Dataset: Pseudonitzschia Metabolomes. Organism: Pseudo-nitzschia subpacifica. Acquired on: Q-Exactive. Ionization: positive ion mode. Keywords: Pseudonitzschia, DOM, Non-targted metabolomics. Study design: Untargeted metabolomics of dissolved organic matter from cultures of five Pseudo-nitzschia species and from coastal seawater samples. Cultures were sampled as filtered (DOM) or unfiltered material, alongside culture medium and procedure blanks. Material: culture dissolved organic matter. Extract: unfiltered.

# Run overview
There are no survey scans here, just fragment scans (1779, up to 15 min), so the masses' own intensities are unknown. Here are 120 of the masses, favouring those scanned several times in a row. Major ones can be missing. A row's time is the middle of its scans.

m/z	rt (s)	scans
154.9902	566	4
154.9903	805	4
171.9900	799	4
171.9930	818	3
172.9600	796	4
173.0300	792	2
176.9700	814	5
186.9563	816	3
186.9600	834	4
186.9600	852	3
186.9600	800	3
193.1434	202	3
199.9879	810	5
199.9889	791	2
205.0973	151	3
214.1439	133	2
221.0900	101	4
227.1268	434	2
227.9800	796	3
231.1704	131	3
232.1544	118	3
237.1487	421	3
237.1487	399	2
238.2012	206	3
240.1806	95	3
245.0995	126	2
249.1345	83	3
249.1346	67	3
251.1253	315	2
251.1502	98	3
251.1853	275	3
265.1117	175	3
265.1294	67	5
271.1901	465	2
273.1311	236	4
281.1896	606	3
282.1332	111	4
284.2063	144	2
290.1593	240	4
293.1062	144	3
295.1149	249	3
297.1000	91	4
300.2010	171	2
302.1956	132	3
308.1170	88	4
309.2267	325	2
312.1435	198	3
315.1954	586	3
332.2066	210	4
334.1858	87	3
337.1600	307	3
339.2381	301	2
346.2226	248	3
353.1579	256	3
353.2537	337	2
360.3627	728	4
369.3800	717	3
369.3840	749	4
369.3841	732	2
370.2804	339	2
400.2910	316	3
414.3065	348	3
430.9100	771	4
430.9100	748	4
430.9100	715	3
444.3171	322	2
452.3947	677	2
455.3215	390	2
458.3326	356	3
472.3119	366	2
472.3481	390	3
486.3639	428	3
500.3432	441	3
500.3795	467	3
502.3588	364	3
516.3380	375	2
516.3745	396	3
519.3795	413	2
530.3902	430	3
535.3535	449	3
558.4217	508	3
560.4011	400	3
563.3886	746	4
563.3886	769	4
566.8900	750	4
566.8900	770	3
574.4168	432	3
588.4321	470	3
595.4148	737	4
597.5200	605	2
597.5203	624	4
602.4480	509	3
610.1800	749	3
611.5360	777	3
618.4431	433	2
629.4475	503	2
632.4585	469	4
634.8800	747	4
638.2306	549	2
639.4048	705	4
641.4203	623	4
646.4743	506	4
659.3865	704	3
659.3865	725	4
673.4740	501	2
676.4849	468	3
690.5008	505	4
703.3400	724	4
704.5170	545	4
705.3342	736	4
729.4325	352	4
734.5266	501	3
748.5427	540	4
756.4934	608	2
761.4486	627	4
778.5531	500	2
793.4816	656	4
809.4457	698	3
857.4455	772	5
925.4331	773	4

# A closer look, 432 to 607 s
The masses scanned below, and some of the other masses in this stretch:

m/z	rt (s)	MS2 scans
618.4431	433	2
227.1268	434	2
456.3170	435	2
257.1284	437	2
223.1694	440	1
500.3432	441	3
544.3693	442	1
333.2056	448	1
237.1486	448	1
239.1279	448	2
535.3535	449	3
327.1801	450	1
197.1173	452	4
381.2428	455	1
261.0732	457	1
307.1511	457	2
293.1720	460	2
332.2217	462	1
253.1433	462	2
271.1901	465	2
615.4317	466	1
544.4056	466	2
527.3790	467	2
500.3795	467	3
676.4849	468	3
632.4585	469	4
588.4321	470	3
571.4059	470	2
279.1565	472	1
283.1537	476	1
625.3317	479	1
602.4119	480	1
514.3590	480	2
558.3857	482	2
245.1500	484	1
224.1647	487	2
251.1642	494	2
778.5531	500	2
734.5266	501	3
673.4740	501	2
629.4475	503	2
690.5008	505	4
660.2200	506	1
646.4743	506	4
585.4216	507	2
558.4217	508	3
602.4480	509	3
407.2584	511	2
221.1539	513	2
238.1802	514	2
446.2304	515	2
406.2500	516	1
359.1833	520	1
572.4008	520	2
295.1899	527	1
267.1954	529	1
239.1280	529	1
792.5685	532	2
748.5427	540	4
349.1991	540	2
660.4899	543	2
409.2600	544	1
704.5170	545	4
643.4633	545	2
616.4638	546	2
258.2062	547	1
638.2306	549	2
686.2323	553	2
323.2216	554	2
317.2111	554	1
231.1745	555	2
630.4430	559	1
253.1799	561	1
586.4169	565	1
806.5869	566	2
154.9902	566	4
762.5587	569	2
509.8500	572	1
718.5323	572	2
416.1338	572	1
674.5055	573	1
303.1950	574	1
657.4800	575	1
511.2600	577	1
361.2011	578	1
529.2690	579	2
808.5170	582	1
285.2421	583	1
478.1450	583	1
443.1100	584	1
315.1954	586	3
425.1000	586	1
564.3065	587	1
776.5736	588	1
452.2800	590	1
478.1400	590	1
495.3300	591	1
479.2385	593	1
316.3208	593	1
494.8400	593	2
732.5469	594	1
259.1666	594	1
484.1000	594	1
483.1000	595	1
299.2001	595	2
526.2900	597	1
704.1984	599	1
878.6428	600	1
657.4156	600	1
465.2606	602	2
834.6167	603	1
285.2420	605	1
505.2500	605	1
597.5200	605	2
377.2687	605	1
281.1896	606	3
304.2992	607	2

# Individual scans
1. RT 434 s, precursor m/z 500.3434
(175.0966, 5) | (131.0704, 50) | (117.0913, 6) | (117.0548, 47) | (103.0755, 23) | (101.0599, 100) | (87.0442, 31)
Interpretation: Likely formula C23H46O10 ([M+NH4]+, ion C23H50NO10+). Estimated probability 0.97.
Peaks: 87.0442 = C4H7O2+ | 101.0599 = C5H9O2+ | 103.0755 = C5H11O2+ | 117.0548 = C5H9O3+ | 117.0913 = C6H13O2+ | 131.0704 = C6H11O3+ | 175.0966 = C8H15O4+
Structure candidates for C23H46O10 [M+NH4]+, most likely first: CCCCOCCOCCOCCOCCOCCOCCOCCOCCC(=O)OCC 0.20 | CCC(C)COCCOCCOCCOCCOCCOCCOCCOCCC(=O)OC 0.04 | not listed 0.76

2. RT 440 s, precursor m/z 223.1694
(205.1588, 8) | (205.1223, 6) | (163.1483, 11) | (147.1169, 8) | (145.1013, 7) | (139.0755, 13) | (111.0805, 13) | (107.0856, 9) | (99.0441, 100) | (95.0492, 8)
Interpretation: The ion is C14H23O2+. Estimated probability 1.00.
Peaks: 95.0492 = C6H7O+ | 99.0441 = C5H7O2+ | 107.0856 = C8H11+ | 111.0805 = C7H11O+ | 139.0755 = C8H11O2+ (loss of C6H12) | 145.1013 = C11H13+ | 147.1169 = C11H15+ (loss of C3H8O2) | 163.1483 = C12H19+ (loss of C2H4O2) | 205.1588 = C14H21O+ (loss of H2O)

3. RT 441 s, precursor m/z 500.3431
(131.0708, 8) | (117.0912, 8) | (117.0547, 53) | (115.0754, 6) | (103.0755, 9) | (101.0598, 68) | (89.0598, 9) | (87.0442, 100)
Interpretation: Likely formula C23H46O10 ([M+NH4]+, ion C23H50NO10+). Estimated probability 0.97.
Peaks: 87.0442 = C4H7O2+ | 89.0598 = C4H9O2+ | 101.0598 = C5H9O2+ | 103.0755 = C5H11O2+ | 115.0754 = C6H11O2+ | 117.0547 = C5H9O3+ | 117.0912 = C6H13O2+ | 131.0708 = C6H11O3+
Structure candidates for C23H46O10 [M+NH4]+, most likely first: CCCCOCCOCCOCCOCCOCCOCCOCCOCCC(=O)OCC 0.20 | CCC(C)COCCOCCOCCOCCOCCOCCOCCOCCC(=O)OC 0.04 | not listed 0.76

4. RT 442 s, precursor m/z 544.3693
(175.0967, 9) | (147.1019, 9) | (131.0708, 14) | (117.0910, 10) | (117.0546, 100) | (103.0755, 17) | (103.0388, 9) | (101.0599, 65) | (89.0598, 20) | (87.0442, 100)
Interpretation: Likely formula C25H50O11 ([M+NH4]+, ion C25H54NO11+). Estimated probability 0.98.
Peaks: 87.0442 = C4H7O2+ | 89.0598 = C4H9O2+ | 101.0599 = C5H9O2+ | 103.0388 = C4H7O3+ | 103.0755 = C5H11O2+ | 117.0546 = C5H9O3+ | 117.0910 = C6H13O2+ | 131.0708 = C6H11O3+ | 147.1019 = C7H15O3+ | 175.0967 = C8H15O4+
Structure candidates for C25H50O11 [M+NH4]+, most likely first: CCC(C)COCCOCCOCCOCCOCCOCCOCCOCCOCCC(=O)OC 0.16 | CCCCOCCOCCOCCOCCOCCOCCOCCOCCOCCC(=O)OCC 0.09 | CCCCCOCCOCCOCCOCCOCCOCCOCCOCCOCCC(=O)OC 0.03 | not listed 0.72

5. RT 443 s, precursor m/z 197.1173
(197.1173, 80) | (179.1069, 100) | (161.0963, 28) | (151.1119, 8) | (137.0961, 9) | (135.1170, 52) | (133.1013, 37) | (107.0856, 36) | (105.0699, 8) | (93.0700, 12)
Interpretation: Putatively Loliolide (C11H16O3, [M+H]+): CC1(C)CC(O)CC2(C)OC(=O)C=C12 Regioisomers cannot be ruled out by MS2. Compound class: Organoheterocyclic compounds / Benzofurans.
Peaks: 93.0700 = C7H9+ | 105.0699 = C8H9+ (loss of C3H8O3) | 107.0856 = C8H11+ (loss of C3H6O3) | 133.1013 = C10H13+ (loss of CH2O2 + H2O) | 135.1170 = C10H15+ (loss of CH2O3) | 137.0961 = C9H13O+ (loss of C2H4O2) | 151.1119 = C10H15O+ (loss of CH2O2) | 161.0963 = C11H13O+ (loss of 2 H2O) | 179.1069 = C11H15O2+ (loss of H2O) | 197.1173 = precursor

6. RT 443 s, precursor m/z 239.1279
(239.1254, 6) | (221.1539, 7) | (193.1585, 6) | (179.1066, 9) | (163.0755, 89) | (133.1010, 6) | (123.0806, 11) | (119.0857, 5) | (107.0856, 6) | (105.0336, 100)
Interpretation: Likely formula C13H18O4 ([M+H]+, ion C13H19O4+). Estimated probability 0.93. Likely class: Benzene and substituted derivatives.
Peaks: 105.0336 = C7H5O+ | 107.0856 = C8H11+ | 119.0857 = C9H11+ | 123.0806 = C8H11O+ | 133.1010 = C10H13+ | 163.0755 = C10H11O2+ (loss of C3H8O2) | 179.1066 = C11H15O2+ (loss of C2H4O2) | 239.1254 = precursor

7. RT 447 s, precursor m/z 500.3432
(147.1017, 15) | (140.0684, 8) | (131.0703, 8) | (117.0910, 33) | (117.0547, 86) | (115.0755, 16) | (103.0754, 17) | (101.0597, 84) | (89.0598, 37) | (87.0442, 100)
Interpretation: Likely formula C23H46O10 ([M+NH4]+, ion C23H50NO10+). Estimated probability 0.97.
Peaks: 87.0442 = C4H7O2+ | 89.0598 = C4H9O2+ | 101.0597 = C5H9O2+ | 103.0754 = C5H11O2+ | 115.0755 = C6H11O2+ | 117.0547 = C5H9O3+ | 117.0910 = C6H13O2+ | 131.0703 = C6H11O3+ | 147.1017 = C7H15O3+
Structure candidates for C23H46O10 [M+NH4]+, most likely first: CCCCOCCOCCOCCOCCOCCOCCOCCOCCC(=O)OCC 0.20 | CCC(C)COCCOCCOCCOCCOCCOCCOCCOCCC(=O)OC 0.04 | not listed 0.76

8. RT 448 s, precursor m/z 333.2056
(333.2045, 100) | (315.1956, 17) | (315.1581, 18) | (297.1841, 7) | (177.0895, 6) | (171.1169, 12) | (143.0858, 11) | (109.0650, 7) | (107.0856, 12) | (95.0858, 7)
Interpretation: Likely formula C20H28O4 ([M+H]+, ion C20H29O4+). Estimated probability 0.72.
Peaks: 95.0858 = C7H11+ | 107.0856 = C8H11+ | 109.0650 = C7H9O+ | 143.0858 = C11H11+ | 171.1169 = C13H15+ | 315.1956 = C20H27O3+ (loss of H2O) | 333.2045 = precursor

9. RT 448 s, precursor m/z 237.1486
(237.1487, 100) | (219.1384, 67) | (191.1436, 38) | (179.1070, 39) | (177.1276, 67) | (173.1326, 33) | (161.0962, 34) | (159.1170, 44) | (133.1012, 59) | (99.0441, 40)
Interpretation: Likely formula C14H20O3 ([M+H]+, ion C14H21O3+). Estimated probability 0.83.
Peaks: 99.0441 = C5H7O2+ | 133.1012 = C10H13+ | 159.1170 = C12H15+ (loss of C2H6O3) | 161.0962 = C11H13O+ (loss of C3H8O2) | 173.1326 = C13H17+ (loss of CH2O2 + H2O) | 177.1276 = C12H17O+ (loss of C2H4O2) | 179.1070 = C11H15O2+ (loss of C3H6O) | 191.1436 = C13H19O+ (loss of CH2O2) | 219.1384 = C14H19O2+ (loss of H2O) | 237.1487 = precursor

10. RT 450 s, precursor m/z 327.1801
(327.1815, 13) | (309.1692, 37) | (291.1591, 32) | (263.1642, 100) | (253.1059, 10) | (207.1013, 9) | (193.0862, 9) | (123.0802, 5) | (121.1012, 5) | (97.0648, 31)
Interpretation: The ion is C17H27O6+. Estimated probability 0.99.
Peaks: 97.0648 = C6H9O+ | 121.1012 = C9H13+ | 123.0802 = C8H11O+ | 193.0862 = C11H13O3+ | 207.1013 = C12H15O3+ | 263.1642 = C16H23O3+ (loss of CH2O2 + H2O) | 291.1591 = C17H23O4+ (loss of 2 H2O) | 309.1692 = C17H25O5+ (loss of H2O) | 327.1815 = precursor

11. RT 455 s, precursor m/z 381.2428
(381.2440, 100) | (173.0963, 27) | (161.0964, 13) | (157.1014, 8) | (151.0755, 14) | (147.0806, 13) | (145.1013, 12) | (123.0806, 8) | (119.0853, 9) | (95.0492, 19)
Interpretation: The ion is C25H33O3+. Estimated probability 0.96.
Peaks: 95.0492 = C6H7O+ | 119.0853 = C9H11+ | 123.0806 = C8H11O+ | 145.1013 = C11H13+ | 147.0806 = C10H11O+ | 151.0755 = C9H11O2+ | 157.1014 = C12H13+ | 161.0964 = C11H13O+ | 173.0963 = C12H13O+ | 381.2440 = precursor

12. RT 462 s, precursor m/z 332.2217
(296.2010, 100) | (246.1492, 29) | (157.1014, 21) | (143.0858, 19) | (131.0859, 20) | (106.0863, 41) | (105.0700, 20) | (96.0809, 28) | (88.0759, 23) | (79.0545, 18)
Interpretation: The ion is C20H30NO3+. Estimated probability 1.00.
Peaks: 79.0545 = C6H7+ | 88.0759 = C4H10NO+ | 96.0809 = C6H10N+ | 105.0700 = C8H9+ | 106.0863 = C4H12NO2+ | 131.0859 = C10H11+ | 143.0858 = C11H11+ | 157.1014 = C12H13+ | 246.1492 = C15H20NO2+ (loss of C5H10O) | 296.2010 = C20H26NO+ (loss of 2 H2O)

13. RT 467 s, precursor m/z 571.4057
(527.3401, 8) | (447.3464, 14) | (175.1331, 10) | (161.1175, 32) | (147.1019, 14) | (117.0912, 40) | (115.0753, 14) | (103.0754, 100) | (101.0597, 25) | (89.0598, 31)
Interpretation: Likely formula C28H58O11 ([M+H]+, ion C28H59O11+). Estimated probability 0.94.
Peaks: 89.0598 = C4H9O2+ | 101.0597 = C5H9O2+ | 103.0754 = C5H11O2+ | 115.0753 = C6H11O2+ | 117.0912 = C6H13O2+ | 147.1019 = C7H15O3+ | 161.1175 = C8H17O3+ | 175.1331 = C9H19O3+
Structure candidates for C28H58O11 [M+H]+, most likely first: COCC(O)COC(C)COC(C)COC(C)COC(C)COC(C)COC(C)COC(C)COC(C)CO 0.09 | CC(CO)OCC(C)OCC(C)OCC(C)OCC(C)OCC(C)OCC(C)OCC(C)OCCOCCO (in silico) 0.04 | not listed 0.87

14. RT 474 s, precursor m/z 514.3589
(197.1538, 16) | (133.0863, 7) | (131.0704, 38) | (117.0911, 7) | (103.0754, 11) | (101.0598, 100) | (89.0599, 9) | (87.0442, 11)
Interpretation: Likely formula C24H48O10 ([M+NH4]+, ion C24H52NO10+). Estimated probability 0.91.
Peaks: 87.0442 = C4H7O2+ | 89.0599 = C4H9O2+ | 101.0598 = C5H9O2+ | 103.0754 = C5H11O2+ | 117.0911 = C6H13O2+ | 131.0704 = C6H11O3+ | 133.0863 = C6H13O3+ | 197.1538 = C12H21O2+

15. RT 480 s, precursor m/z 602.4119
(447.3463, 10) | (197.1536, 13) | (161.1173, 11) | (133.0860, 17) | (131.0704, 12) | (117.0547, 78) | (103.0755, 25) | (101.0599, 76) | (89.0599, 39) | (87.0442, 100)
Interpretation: Likely formula C28H56O12 ([M+NH4]+, ion C28H60NO12+). Estimated probability 0.96.
Peaks: 87.0442 = C4H7O2+ | 89.0599 = C4H9O2+ | 101.0599 = C5H9O2+ | 103.0755 = C5H11O2+ | 117.0547 = C5H9O3+ | 131.0704 = C6H11O3+ | 133.0860 = C6H13O3+ | 161.1173 = C8H17O3+ | 197.1536 = C12H21O2+
Structure candidates for C28H56O12 [M+NH4]+, most likely first: CCCCCCOCCOCCOCCOCCOCCOCCOCCOCCOCCOCCC(=O)OC 0.31 | CCOC(=O)CCOCCOCCOCCOCCOCCOCCOCCOCCOCCOCC(C)CC 0.05 | not listed 0.64

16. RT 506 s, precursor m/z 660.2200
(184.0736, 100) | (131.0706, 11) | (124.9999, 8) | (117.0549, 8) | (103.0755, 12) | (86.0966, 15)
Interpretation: Small ions: 131.0706 C6H11O3+, 117.0549 C5H9O3+, 103.0755 C5H11O2+, 86.0966 C5H12N+. Candidate ion formulas, none certain: C37H35NNaO9+, score 0.34.

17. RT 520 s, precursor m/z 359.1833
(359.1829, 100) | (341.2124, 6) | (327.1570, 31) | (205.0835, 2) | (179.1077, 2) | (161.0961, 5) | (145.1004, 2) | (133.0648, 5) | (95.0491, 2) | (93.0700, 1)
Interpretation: Ion formula probably C19H28NaO5+. Estimated probability 0.81.
Peaks: 93.0700 = C7H9+ | 95.0491 = C6H7O+ | 133.0648 = C9H9O+ | 145.1004 = C11H13+ | 161.0961 = C11H13O+ | 179.1077 = C11H15O2+ | 205.0835 = C10H14NaO3+ | 327.1570 = C18H24NaO4+ (loss of CH4O) | 359.1829 = precursor

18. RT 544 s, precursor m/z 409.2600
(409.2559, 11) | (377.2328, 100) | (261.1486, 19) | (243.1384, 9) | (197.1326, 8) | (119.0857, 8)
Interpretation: Small ions: 119.0857 C9H11+. Candidate ion formulas, none certain: C24H33N4O2+, score 0.26.

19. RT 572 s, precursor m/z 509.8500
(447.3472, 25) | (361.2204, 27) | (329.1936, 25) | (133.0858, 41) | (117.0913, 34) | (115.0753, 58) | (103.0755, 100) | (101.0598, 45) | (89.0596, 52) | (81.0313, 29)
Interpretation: Small ions: 133.0858 C6H13O3+, 117.0913 C6H13O2+, 115.0753 C6H11O2+, 103.0755 C5H11O2+, 101.0598 C5H9O2+, 89.0596 C4H9O2+. Possible markers: 133.0858 (polyethylene glycol unit), 89.0596 (polyethylene glycol unit).

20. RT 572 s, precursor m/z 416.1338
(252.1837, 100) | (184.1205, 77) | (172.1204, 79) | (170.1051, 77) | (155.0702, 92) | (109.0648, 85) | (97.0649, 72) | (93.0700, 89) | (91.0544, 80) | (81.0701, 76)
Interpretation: Small ions: 155.0702 C8H11O3+, 109.0648 C7H9O+, 97.0649 C6H9O+, 93.0700 C7H9+, 91.0544 C7H7+, 81.0701 C6H9+. Possible markers: 91.0544 (benzyl or tropylium).

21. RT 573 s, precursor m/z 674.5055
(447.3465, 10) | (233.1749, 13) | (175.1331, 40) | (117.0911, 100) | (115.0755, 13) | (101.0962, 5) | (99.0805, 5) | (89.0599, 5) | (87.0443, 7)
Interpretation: [M+NH4]+ of C33H68O12, probably PPG (11), CC(O)COC(C)COC(C)COC(C)COC(C)COC(C)COC(C)COC(C)COC(C)COC(C)COC(C)CO. Estimated probability 0.71.
Peaks: 87.0443 = C4H7O2+ | 89.0599 = C4H9O2+ | 99.0805 = C6H11O+ | 101.0962 = C6H13O+ | 115.0755 = C6H11O2+ | 117.0911 = C6H13O2+ | 175.1331 = C9H19O3+ | 233.1749 = C12H25O4+
Structure candidates for C33H68O12 [M+NH4]+, most likely first: PPG (11), CC(O)COC(C)COC(C)COC(C)COC(C)COC(C)COC(C)COC(C)COC(C)COC(C)COC(C)CO 0.71 | not listed 0.29

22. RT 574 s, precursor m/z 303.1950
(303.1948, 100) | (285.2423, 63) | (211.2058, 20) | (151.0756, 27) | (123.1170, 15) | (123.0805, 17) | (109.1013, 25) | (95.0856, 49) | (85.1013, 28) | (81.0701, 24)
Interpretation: The ion is C19H27O3+. Estimated probability 1.00.
Peaks: 81.0701 = C6H9+ | 85.1013 = C6H13+ | 95.0856 = C7H11+ | 109.1013 = C8H13+ | 123.0805 = C8H11O+ | 123.1170 = C9H15+ | 151.0756 = C9H11O2+ | 303.1948 = precursor

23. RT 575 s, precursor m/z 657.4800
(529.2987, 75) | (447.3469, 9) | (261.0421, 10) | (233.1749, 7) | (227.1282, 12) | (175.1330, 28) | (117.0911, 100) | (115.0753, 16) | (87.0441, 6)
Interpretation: Elutes with scan 21, and the two masses fit one molecule, C33H68O12, as [M+NH4]+ there and [M+H]+ here. [M+H]+ of C33H68O12, probably PPG (11), CC(O)COC(C)COC(C)COC(C)COC(C)COC(C)COC(C)COC(C)COC(C)COC(C)COC(C)CO. Estimated probability 0.71.
Peaks: 87.0441 = C4H7O2+ | 115.0753 = C6H11O2+ | 117.0911 = C6H13O2+ | 175.1330 = C9H19O3+ | 227.1282 = C12H19O4+ | 233.1749 = C12H25O4+
Structure candidates for C33H68O12 [M+H]+, most likely first: PPG (11), CC(O)COC(C)COC(C)COC(C)COC(C)COC(C)COC(C)COC(C)COC(C)COC(C)COC(C)CO 0.71 | not listed 0.29

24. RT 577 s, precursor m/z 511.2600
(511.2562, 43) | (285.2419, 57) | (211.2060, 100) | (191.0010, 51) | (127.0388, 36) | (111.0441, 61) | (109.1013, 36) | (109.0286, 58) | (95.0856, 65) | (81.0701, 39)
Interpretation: Small ions: 127.0388 C6H7O3+, 111.0441 C6H7O2+, 109.1013 C8H13+, 109.0286 C6H5O2+, 95.0856 C7H11+, 81.0701 C6H9+.

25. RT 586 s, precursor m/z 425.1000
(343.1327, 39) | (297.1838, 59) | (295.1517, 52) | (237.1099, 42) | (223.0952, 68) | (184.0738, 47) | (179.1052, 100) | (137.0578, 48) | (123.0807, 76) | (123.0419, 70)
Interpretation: Small ions: 123.0807 C8H11O+.

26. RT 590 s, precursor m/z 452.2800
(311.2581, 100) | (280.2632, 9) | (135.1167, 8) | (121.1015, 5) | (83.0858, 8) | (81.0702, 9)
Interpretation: Candidate ion formulas, none certain: C28H38NO4+, score 0.82. Under C28H38NO4+: fragment formulas: 135.1167 C10H15+, 121.1015 C9H13+, 83.0858 C6H11+, 81.0702 C6H9+.

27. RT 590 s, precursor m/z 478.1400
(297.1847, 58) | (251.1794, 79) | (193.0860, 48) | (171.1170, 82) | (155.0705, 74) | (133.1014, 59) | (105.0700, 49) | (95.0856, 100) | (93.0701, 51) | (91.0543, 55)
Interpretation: Small ions: 171.1170 C13H15+, 155.0705 C8H11O3+, 133.1014 C10H13+, 105.0700 C8H9+, 95.0856 C7H11+, 93.0701 C7H9+, 91.0543 C7H7+. Possible markers: 91.0543 (benzyl or tropylium).

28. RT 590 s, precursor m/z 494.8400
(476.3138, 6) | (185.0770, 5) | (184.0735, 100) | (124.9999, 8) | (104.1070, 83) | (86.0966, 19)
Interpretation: Small ions: 104.1070 C5H14NO+, 86.0966 C5H12N+. Possible markers: 104.1070 (choline).

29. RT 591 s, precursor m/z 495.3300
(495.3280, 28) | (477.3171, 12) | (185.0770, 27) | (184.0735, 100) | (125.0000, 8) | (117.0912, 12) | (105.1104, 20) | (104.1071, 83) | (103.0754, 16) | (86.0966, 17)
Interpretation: Small ions: 117.0912 C6H13O2+, 104.1071 C5H14NO+, 103.0754 C5H11O2+, 86.0966 C5H12N+. Possible markers: 104.1071 (choline).

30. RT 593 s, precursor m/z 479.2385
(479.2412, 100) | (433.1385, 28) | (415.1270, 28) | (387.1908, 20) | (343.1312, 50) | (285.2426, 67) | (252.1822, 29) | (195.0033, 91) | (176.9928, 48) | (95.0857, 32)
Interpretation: Likely formula C20H41O9P ([M+Na]+, ion C20H41NaO9P+). This scan alone may not settle the call. Estimated probability 0.92.
Peaks: 95.0857 = C7H11+ | 176.9928 = C3H7NaO5P+ | 195.0033 = C3H9NaO6P+ | 285.2426 = C17H33O3+ | 387.1908 = C17H33NaO6P+ (loss of C3H8O3) | 479.2412 = precursor

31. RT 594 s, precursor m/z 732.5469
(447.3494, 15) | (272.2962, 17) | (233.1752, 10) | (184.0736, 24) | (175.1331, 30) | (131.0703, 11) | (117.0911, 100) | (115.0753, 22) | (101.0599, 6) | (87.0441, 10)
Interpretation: [M+NH4]+ of C36H74O13, probably PPG (12), CC(O)COC(C)COC(C)COC(C)COC(C)COC(C)COC(C)COC(C)COC(C)COC(C)COC(C)COC(C)CO. Estimated probability 0.86. Likely class: Organooxygen compounds.
Peaks: 87.0441 = C4H7O2+ | 101.0599 = C5H9O2+ | 115.0753 = C6H11O2+ | 117.0911 = C6H13O2+ | 131.0703 = C6H11O3+ | 175.1331 = C9H19O3+ | 233.1752 = C12H25O4+
Structure candidates for C36H74O13 [M+NH4]+, most likely first: PPG (12), CC(O)COC(C)COC(C)COC(C)COC(C)COC(C)COC(C)COC(C)COC(C)COC(C)COC(C)COC(C)CO 0.86 | not listed 0.14

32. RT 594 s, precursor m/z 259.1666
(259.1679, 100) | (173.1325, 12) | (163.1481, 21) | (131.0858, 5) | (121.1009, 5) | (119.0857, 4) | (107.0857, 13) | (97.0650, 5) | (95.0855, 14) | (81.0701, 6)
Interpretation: Likely formula C15H24O2 ([M+Na]+, ion C15H24NaO2+). Estimated probability 0.90.
Peaks: 81.0701 = C6H9+ | 95.0855 = C7H11+ | 97.0650 = C6H9O+ | 107.0857 = C8H11+ | 119.0857 = C9H11+ | 121.1009 = C9H13+ | 131.0858 = C10H11+ | 163.1481 = C12H19+ (loss of C3H5NaO2) | 173.1325 = C13H17+ | 259.1679 = precursor

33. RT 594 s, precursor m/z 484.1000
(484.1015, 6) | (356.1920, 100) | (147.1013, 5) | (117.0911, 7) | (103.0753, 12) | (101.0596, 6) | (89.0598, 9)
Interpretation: Small ions: 117.0911 C6H13O2+, 103.0753 C5H11O2+, 101.0596 C5H9O2+, 89.0598 C4H9O2+.

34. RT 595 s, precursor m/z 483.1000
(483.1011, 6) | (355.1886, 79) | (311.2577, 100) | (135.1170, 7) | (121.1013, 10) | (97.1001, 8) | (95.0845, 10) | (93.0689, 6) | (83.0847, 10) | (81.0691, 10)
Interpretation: Small ions: 135.1170 C10H15+, 121.1013 C9H13+.

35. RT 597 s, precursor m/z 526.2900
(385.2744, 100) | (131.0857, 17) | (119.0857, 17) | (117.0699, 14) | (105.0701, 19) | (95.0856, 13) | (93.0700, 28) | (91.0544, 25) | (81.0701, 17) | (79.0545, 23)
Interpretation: Small ions: 131.0857 C10H11+, 119.0857 C9H11+, 117.0699 C9H9+, 105.0701 C8H9+, 95.0856 C7H11+, 93.0700 C7H9+, 91.0544 C7H7+, 81.0701 C6H9+, 79.0545 C6H7+. Possible markers: 91.0544 (benzyl or tropylium).

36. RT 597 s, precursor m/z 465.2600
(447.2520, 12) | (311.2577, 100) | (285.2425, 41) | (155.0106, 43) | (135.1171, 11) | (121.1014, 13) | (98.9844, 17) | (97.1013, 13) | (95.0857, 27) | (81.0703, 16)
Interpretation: A weak lead: LPG 16:1, C22H43O9P, [M+H-H2O]+. Estimated probability 0.55.
Peaks: 81.0703 = C6H9+ | 95.0857 = C7H11+ | 97.1013 = C7H13+ | 98.9844 = H4O4P+ | 121.1014 = C9H13+ | 135.1171 = C10H15+ | 155.0106 = C3H8O5P+ | 285.2425 = C17H33O3+ | 311.2577 = C19H35O3+ | 447.2520 = C22H40O7P+ (loss of H2O)

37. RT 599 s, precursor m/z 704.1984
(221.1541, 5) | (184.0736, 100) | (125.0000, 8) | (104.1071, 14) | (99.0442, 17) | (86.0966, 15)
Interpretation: Small ions: 104.1071 C5H14NO+, 99.0442 C5H7O2+, 86.0966 C5H12N+.

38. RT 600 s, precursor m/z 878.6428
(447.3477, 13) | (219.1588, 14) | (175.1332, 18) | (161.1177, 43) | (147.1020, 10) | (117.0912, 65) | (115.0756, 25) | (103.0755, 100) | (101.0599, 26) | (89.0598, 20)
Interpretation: Small ions: 161.1177 C8H17O3+, 147.1020 C7H15O3+, 117.0912 C6H13O2+, 115.0756 C6H11O2+, 103.0755 C5H11O2+, 101.0599 C5H9O2+, 89.0598 C4H9O2+. Possible markers: 89.0598 (polyethylene glycol unit).

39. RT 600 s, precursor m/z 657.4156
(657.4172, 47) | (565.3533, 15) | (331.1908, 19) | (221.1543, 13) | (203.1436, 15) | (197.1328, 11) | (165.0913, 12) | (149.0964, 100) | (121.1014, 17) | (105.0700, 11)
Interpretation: Likely formula C42H56O6 ([M+H]+, ion C42H57O6+). Estimated probability 0.80. Likely class: Prenol lipids.
Peaks: 105.0700 = C8H9+ | 121.1014 = C9H13+ | 149.0964 = C10H13O+ | 165.0913 = C10H13O2+ | 197.1328 = C15H17+ | 203.1436 = C14H19O+ | 221.1543 = C14H21O2+ | 331.1908 = C20H27O4+ | 565.3533 = C35H49O6+ (loss of C7H8) | 657.4172 = precursor

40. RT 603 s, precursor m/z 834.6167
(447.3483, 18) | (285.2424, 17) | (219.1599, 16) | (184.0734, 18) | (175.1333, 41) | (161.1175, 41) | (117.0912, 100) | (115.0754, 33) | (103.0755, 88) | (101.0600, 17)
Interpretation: Ion formula probably C41H88NO15+. Estimated probability 0.54.
Peaks: 101.0600 = C5H9O2+ | 103.0755 = C5H11O2+ | 115.0754 = C6H11O2+ | 117.0912 = C6H13O2+ | 161.1175 = C8H17O3+ | 175.1333 = C9H19O3+ | 219.1599 = C11H23O4+ | 285.2424 = C17H33O3+ | 447.3483 = C28H47O4+
Structure candidates for C41H84O15 [M+NH4]+, most likely first: CCOCC(O)COC(C)COC(C)COC(C)COC(C)COC(C)COC(C)COC(C)COC(C)COC(C)COC(C)COC(C)COC(C)CO 0.09 | CC(O)COC(C)COC(C)COC(C)COC(C)COC(C)COC(C)COC(C)COC(C)COC(C)COC(C)COC(C)COC(C)COCCO (in silico) 0.09 | not listed 0.82

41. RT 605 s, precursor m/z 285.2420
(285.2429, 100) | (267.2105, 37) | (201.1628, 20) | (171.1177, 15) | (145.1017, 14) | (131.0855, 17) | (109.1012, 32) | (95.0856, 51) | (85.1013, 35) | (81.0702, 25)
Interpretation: Ion formula probably C17H33O3+. Estimated probability 0.87.
Peaks: 81.0702 = C6H9+ | 85.1013 = C6H13+ | 95.0856 = C7H11+ | 109.1012 = C8H13+ | 131.0855 = C10H11+ | 145.1017 = C11H13+ | 285.2429 = precursor

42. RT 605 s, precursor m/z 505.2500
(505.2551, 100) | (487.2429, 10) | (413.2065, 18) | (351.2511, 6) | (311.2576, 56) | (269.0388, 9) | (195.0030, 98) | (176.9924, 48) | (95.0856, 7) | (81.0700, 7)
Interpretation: Small ions: 95.0856 C7H11+, 81.0700 C6H9+.

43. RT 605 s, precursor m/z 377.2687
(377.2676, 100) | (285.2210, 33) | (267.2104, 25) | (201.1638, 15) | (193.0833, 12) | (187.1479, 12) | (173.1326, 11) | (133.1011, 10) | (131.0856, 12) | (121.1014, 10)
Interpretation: Probably MG 20:5, C23H36O4, as [M+H]+. Estimated probability 0.81.
Peaks: 121.1014 = C9H13+ | 131.0856 = C10H11+ | 133.1011 = C10H13+ | 173.1326 = C13H17+ | 187.1479 = C14H19+ | 201.1638 = C15H21+ | 267.2104 = C20H27+ | 285.2210 = C20H29O+ (loss of C3H8O3) | 377.2676 = precursor

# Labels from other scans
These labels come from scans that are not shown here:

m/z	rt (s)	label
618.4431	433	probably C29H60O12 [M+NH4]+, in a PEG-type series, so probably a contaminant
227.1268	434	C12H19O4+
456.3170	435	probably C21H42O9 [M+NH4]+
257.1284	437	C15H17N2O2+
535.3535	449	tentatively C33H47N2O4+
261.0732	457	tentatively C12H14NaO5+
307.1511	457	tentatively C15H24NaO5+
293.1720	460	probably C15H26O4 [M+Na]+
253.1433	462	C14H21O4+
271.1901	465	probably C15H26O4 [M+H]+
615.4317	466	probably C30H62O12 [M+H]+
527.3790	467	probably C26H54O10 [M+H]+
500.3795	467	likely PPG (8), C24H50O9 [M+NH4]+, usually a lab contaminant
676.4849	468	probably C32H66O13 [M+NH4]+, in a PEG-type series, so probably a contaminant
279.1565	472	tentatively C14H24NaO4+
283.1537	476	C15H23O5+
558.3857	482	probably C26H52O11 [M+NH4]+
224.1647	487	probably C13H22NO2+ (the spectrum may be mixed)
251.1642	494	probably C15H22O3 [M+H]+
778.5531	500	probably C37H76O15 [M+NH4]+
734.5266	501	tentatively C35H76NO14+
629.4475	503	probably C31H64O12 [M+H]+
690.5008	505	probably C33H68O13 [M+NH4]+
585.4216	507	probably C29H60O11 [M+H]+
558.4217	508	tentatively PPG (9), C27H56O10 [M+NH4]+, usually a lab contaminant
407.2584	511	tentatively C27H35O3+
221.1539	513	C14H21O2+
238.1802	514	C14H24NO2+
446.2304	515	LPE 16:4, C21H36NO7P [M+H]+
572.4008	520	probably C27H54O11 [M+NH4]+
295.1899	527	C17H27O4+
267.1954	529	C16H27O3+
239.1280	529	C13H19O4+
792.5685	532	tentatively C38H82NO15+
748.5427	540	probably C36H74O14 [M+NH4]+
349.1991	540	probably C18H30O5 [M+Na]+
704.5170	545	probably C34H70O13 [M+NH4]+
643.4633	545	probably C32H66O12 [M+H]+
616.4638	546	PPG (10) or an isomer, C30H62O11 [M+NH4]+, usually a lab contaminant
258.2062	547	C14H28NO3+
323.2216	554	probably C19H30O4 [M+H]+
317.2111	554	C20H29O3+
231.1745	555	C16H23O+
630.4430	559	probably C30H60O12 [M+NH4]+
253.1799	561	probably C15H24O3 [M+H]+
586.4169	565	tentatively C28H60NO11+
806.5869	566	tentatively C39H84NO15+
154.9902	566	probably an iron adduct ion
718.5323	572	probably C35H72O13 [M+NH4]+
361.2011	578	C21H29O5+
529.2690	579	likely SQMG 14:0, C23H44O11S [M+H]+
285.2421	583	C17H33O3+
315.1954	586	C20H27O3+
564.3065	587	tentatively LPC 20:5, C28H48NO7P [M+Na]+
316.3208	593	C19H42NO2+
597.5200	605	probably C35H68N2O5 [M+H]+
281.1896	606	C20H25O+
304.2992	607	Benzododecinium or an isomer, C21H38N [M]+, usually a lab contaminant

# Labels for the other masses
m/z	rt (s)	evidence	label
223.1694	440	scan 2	C14H23O2+
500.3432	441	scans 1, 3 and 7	probably C23H46O10 [M+NH4]+
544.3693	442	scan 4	probably C25H50O11 [M+NH4]+
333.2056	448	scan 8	probably C20H28O4 [M+H]+
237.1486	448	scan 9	probably C14H20O3 [M+H]+
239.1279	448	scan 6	probably C13H18O4 [M+H]+
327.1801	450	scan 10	C17H27O6+
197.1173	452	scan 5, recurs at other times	putatively Loliolide, C11H16O3 [M+H]+ (perhaps background, or a peak's tail)
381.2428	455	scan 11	C25H33O3+
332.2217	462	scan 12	C20H30NO3+
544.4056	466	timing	probably [M+NH4]+ of the molecule that gives 527.3790 (C26H54O10)
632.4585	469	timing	probably [M+NH4]+ of the molecule that gives 615.4317 (C30H62O12)
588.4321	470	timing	probably [M+NH4]+ of the molecule that gives 571.4059 (C28H58O11)
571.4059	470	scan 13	probably C28H58O11 [M+H]+
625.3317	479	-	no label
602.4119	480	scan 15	probably C28H56O12 [M+NH4]+
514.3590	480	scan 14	probably C24H48O10 [M+NH4]+
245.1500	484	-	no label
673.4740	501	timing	probably [M+H]+ of the molecule that gives 690.5008 (C33H68O13)
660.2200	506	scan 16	no label
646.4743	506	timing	probably [M+NH4]+ of the molecule that gives 629.4475 (C31H64O12)
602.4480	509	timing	probably [M+NH4]+ of the molecule that gives 585.4216 (C29H60O11)
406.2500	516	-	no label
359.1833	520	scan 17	tentatively C19H28NaO5+
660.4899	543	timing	probably [M+NH4]+ of the molecule that gives 643.4633 (C32H66O12)
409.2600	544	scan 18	no label
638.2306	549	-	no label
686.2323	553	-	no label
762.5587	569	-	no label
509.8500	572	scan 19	no label
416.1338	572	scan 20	no label
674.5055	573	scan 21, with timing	probably [M+NH4]+ of the molecule that gives 657.4800 (likely PPG (11)), usually a lab contaminant
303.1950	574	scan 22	C19H27O3+
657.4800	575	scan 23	likely PPG (11), C33H68O12 [M+H]+, usually a lab contaminant
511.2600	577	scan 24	no label
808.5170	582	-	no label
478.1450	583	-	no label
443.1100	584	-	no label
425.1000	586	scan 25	no label
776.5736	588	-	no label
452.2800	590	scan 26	no label
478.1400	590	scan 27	no label
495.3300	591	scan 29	no label
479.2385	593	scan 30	probably C20H41O9P [M+Na]+
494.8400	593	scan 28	no label
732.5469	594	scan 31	likely PPG (12), C36H74O13 [M+NH4]+, usually a lab contaminant
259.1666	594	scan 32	probably C15H24O2 [M+Na]+
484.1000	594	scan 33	no label
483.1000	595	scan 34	no label
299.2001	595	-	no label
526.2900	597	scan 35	no label
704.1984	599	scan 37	no label
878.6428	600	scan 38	no label
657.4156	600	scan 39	probably C42H56O6 [M+H]+
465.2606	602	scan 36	tentatively LPG 16:1, C22H43O9P [M+H-H2O]+
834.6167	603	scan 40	tentatively C41H88NO15+
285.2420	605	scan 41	tentatively C17H33O3+
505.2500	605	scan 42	no label
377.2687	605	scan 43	likely MG 20:5, C23H36O4 [M+H]+

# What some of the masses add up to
- At 466 s, 2 masses probably come from one molecule, C30H62O12: 615.4317 [M+H]+ and 632.4585 [M+NH4]+.
- At 467 s, 2 masses probably come from one molecule, C26H54O10: 527.3790 [M+H]+ and 544.4056 [M+NH4]+.
- At 470 s, 2 masses probably come from one molecule, C28H58O11: 571.4059 [M+H]+ and 588.4321 [M+NH4]+.
- At 503 s, 2 masses probably come from one molecule, C31H64O12: 629.4475 [M+H]+ and 646.4743 [M+NH4]+.
- At 505 s, 2 masses probably come from one molecule, C33H68O13: 690.5008 [M+NH4]+ and 673.4740 [M+H]+.
- At 507 s, 2 masses probably come from one molecule, C29H60O11: 585.4216 [M+H]+ and 602.4480 [M+NH4]+.
- At 545 s, 2 masses probably come from one molecule, C32H66O12: 643.4633 [M+H]+ and 660.4899 [M+NH4]+.
- At 575 s, 2 masses probably come from one molecule, likely PPG (11) (C33H68O12), usually a lab contaminant: 657.4800 [M+H]+ and 674.5055 [M+NH4]+.